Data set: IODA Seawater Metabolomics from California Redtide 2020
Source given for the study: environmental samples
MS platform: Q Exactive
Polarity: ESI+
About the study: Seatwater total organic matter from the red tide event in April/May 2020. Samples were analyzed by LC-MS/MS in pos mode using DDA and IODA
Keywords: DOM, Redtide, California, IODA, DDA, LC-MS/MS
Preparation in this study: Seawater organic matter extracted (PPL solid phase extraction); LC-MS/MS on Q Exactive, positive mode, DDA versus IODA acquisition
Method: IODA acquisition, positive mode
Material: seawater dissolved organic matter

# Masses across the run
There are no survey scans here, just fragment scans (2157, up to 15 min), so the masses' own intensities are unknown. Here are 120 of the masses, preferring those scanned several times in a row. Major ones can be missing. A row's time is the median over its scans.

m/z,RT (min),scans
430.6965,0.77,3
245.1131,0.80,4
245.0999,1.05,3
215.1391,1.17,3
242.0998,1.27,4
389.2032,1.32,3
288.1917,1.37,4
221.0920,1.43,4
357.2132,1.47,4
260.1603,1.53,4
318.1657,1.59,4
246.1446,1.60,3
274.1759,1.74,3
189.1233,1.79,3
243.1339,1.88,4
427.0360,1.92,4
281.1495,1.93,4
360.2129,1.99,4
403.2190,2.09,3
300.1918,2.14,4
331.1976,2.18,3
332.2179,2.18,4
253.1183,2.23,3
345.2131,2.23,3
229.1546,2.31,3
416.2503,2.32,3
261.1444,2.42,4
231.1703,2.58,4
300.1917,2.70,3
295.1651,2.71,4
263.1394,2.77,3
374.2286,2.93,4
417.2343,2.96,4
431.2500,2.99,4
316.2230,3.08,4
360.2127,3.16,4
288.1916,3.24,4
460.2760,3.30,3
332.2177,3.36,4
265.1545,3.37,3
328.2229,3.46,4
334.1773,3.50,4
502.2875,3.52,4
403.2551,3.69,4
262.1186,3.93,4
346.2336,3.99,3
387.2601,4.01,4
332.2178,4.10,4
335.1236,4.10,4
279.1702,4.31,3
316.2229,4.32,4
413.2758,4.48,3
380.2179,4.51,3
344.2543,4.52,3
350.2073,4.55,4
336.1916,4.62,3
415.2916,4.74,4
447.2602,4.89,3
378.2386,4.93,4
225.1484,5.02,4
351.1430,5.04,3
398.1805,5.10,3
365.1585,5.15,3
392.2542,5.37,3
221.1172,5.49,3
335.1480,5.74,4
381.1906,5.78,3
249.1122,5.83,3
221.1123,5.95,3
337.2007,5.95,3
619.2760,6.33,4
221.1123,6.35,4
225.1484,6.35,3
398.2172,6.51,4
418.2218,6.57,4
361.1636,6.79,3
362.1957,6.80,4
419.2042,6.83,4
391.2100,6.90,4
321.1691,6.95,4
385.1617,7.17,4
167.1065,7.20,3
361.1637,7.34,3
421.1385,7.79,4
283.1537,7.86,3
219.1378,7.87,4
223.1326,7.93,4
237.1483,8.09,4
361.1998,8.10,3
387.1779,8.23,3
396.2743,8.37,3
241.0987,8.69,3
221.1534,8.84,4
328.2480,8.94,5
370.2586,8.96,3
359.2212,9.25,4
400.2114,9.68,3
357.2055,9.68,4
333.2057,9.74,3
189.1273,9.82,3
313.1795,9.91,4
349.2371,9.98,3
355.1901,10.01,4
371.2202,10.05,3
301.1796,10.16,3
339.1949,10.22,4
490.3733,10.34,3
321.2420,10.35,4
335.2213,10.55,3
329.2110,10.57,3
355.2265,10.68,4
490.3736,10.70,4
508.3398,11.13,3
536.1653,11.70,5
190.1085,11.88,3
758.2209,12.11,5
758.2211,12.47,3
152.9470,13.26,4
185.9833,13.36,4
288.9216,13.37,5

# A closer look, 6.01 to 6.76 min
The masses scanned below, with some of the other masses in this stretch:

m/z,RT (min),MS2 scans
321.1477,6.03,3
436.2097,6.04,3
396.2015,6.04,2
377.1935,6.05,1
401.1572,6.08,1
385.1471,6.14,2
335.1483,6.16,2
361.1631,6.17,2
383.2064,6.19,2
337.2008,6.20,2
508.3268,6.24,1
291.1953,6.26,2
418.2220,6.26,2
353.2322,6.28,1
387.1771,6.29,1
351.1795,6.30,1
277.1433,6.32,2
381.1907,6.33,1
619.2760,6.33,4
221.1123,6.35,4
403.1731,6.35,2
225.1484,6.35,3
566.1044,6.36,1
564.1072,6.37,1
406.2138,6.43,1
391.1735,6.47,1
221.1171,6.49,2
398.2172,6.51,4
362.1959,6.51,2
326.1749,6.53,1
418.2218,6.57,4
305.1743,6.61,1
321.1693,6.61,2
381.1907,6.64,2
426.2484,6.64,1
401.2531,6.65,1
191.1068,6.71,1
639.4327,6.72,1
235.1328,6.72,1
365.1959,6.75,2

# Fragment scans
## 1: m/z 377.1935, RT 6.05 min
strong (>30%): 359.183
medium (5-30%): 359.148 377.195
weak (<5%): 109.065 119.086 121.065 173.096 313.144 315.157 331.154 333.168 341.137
Likely formula C19H30O6 ([M+Na]+, ion C19H30NaO6+). Estimated probability 0.72.

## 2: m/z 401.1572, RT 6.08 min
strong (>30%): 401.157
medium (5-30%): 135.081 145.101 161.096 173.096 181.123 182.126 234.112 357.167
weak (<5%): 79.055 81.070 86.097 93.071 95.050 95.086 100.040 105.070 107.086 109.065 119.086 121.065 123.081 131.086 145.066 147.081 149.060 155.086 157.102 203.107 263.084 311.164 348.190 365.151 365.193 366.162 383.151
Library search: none. No confident formula. Losses from the precursor: CO2 to 357.167. Low-mass fragments fit 145.101 C11H13+, 135.081 C9H11O+, 121.065 C8H9O+, 95.050 C6H7O+, 81.070 C6H9+.

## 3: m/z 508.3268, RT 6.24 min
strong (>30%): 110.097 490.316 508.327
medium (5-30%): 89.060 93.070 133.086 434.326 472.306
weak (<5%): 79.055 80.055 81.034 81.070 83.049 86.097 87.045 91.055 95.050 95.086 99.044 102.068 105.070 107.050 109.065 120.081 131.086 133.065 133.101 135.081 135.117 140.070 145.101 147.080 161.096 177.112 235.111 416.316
Fragments: 490.316 C28H44NO6+, 472.306 C28H42NO5+, 434.326 C26H44NO4+, 110.097 C7H12N+, 93.070 C7H9+, 86.097 C5H12N+. Ion formula C28H46NO7+; adduct and structure open. Estimated probability 0.99.

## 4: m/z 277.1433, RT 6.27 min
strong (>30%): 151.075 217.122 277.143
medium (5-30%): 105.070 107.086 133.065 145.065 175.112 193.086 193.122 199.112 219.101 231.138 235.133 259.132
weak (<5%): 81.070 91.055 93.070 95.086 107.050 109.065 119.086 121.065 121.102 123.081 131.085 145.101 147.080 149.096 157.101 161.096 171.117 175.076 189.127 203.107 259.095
Peaks explained: 217.122 C14H17O2+, 151.075 C9H11O2+, 145.065 C10H9O+, 105.070 C8H9+. Ion formula C16H21O4+; adduct and structure open. Estimated probability 0.99.

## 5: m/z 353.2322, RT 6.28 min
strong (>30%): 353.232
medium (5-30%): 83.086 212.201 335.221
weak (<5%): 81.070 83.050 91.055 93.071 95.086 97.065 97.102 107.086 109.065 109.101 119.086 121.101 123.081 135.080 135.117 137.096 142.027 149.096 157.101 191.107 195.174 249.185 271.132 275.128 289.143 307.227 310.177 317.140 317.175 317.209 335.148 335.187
Assigned product ions: 335.221 C20H31O4+, 307.227 C19H31O3+, 83.086 C6H11+. Ion formula C20H33O5+; adduct and structure open. Estimated probability 1.00.

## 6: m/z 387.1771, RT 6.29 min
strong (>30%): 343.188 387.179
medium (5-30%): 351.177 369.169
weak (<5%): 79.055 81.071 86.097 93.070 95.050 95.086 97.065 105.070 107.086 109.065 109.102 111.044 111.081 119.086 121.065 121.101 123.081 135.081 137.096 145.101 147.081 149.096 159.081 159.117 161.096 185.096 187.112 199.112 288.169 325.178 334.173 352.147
Fragment formulas: 343.188 C19H28NaO4+, 325.178 C19H26NaO3+, 107.086 C8H11+, 105.070 C8H9+. Likely formula C20H28O6 ([M+Na]+, ion C20H28NaO6+). Estimated probability 0.89.

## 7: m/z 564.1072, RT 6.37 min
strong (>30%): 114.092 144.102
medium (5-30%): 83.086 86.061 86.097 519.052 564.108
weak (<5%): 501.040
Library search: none. No confident formula. Low-mass fragments fit 144.102 C7H14NO2+, 114.092 C6H12NO+, 86.097 C5H12N+, 86.061 C4H8NO+, 83.086 C6H11+.

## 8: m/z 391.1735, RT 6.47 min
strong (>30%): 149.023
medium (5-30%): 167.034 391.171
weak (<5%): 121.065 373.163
Fragments: 167.034 C8H7O4+, 149.023 C8H5O3+. Likely formula C21H26O7 ([M+H]+, ion C21H27O7+). Estimated probability 0.78.

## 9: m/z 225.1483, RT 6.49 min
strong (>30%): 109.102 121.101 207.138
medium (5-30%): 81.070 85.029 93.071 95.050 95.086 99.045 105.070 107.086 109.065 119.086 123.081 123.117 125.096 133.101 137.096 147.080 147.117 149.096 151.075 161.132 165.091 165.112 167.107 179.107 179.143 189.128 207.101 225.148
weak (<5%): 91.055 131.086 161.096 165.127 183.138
Fragments: 207.138 C13H19O2+, 123.081 C8H11O+, 121.101 C9H13+, 109.102 C8H13+. Level 3: related to the [M+H]+ ion of Walleminone, C=C1CC(O)C(O)C(C)C(=O)CC2C1CC2(C)C, with -C2H4 (-28.0313 Da). That gives C13H20O3 ([M+H]+). The formula is firmer than the structure.

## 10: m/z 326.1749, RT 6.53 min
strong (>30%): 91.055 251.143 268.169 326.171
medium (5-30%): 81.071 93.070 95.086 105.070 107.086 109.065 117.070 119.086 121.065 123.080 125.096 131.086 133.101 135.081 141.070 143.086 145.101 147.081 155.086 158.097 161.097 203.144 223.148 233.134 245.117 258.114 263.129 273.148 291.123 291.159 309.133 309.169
Fragment formulas: 268.169 C18H22NO+, 251.143 C18H19O+, 223.148 C17H19+, 155.086 C12H11+, 117.070 C9H9+, 91.055 C7H7+. Ion formula C20H24NO3+; adduct and structure open. Estimated probability 0.97.

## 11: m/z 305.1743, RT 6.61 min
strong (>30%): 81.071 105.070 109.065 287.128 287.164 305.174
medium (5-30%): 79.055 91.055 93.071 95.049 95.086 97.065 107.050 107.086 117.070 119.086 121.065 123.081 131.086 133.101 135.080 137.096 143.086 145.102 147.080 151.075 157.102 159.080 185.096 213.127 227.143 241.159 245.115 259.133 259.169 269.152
Ion formula C18H25O4+; adduct and structure open. This scan alone may not settle the call. Estimated probability 0.97.

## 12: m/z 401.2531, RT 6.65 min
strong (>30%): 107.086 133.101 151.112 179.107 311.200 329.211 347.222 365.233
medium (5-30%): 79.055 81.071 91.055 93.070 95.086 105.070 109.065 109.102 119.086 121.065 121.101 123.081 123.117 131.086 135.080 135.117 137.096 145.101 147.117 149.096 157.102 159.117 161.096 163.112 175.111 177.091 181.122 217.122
Likely formula C21H36O7 ([M+H]+, ion C21H37O7+). Estimated probability 0.97.

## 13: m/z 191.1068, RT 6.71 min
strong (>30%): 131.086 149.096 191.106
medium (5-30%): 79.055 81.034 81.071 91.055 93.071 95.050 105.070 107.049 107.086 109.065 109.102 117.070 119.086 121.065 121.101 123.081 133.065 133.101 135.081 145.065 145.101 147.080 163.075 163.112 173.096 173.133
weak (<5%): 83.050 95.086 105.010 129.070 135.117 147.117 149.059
Fragment formulas: 149.096 C10H13O+, 145.101 C11H13+, 131.086 C10H11+. Ion formula C12H15O2+; adduct and structure open. Estimated probability 1.00.

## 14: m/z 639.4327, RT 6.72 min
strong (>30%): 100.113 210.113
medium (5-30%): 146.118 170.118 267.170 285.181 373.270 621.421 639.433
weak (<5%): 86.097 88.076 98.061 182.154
Assigned ions: 210.113 C11H16NO3+, 146.118 C7H16NO2+, 100.113 C6H14N+. Likely formula C33H58N4O8 ([M+H]+, ion C33H59N4O8+). Estimated probability 0.84.
Structure candidates for C33H58N4O8 [M+H]+, most likely first:
Sporidesmolide-I, CC(C)CC1N=C(O)C(C(C)C)N=C(O)C(C(C)C)OC(=O)C(CC(C)C)N(C)C(=O)C(C(C)C)N=C(O)C(C(C)C)OC1=O (9%)
CC(C)CC1NC(=O)C(C(C)C)NC(=O)CC(C)COC(=O)C(CC(C)C)N(C)C(=O)C(C(C)C)NC(=O)C(C(C)C)OC1=O (7%)
not listed (84%)

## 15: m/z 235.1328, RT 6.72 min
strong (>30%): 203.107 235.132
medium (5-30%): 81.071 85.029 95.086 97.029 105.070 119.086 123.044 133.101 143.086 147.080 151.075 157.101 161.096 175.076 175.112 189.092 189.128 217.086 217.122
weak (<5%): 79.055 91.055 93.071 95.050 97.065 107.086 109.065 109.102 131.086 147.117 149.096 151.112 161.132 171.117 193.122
Assigned ions: 203.107 C13H15O2+, 175.112 C12H15O+, 161.096 C11H13O+. Ion formula C14H19O3+; adduct and structure open. Estimated probability 1.00.

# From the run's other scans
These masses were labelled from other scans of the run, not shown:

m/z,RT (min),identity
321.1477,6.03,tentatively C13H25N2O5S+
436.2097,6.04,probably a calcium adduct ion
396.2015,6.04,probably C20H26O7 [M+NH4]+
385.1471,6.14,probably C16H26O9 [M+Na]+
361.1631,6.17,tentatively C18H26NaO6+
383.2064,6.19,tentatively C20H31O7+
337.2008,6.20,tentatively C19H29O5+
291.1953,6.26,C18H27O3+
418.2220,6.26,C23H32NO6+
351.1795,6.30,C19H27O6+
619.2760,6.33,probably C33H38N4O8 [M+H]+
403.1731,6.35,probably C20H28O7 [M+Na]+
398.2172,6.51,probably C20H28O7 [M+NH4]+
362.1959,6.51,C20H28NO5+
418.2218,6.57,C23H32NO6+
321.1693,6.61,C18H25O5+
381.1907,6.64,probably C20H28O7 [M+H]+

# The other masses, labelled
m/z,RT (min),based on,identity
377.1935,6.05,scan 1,probably C19H30O6 [M+Na]+
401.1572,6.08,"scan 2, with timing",probably [M+Na]+ of the molecule that gives 396.2015 (C20H26O7)
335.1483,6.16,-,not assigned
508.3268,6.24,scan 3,C28H46NO7+
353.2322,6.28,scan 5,C20H33O5+
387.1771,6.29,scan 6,probably C20H28O6 [M+Na]+
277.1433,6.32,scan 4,C16H21O4+
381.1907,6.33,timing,probably [M+H]+ of the molecule that gives 403.1731 (C20H28O7)
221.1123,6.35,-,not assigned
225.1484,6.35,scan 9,probably C13H20O3 [M+H]+
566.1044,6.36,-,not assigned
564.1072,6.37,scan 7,not assigned
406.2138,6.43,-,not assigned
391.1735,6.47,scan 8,probably C21H26O7 [M+H]+
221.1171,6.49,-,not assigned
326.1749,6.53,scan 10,C20H24NO3+
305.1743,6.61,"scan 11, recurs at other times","probably C18H25O4+ (perhaps background, or a peak's tail)"
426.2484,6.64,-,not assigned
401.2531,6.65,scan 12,probably C21H36O7 [M+H]+
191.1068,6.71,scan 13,C12H15O2+
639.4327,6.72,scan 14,probably C33H58N4O8 [M+H]+
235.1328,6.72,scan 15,C14H19O3+
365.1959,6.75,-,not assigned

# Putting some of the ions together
- At 6.04 min, 2 masses probably come from one molecule, C20H26O7: 396.2015 [M+NH4]+ and 401.1572 [M+Na]+.
- At 6.35 min, 2 masses probably come from one molecule, C20H28O7: 403.1731 [M+Na]+ and 381.1907 [M+H]+.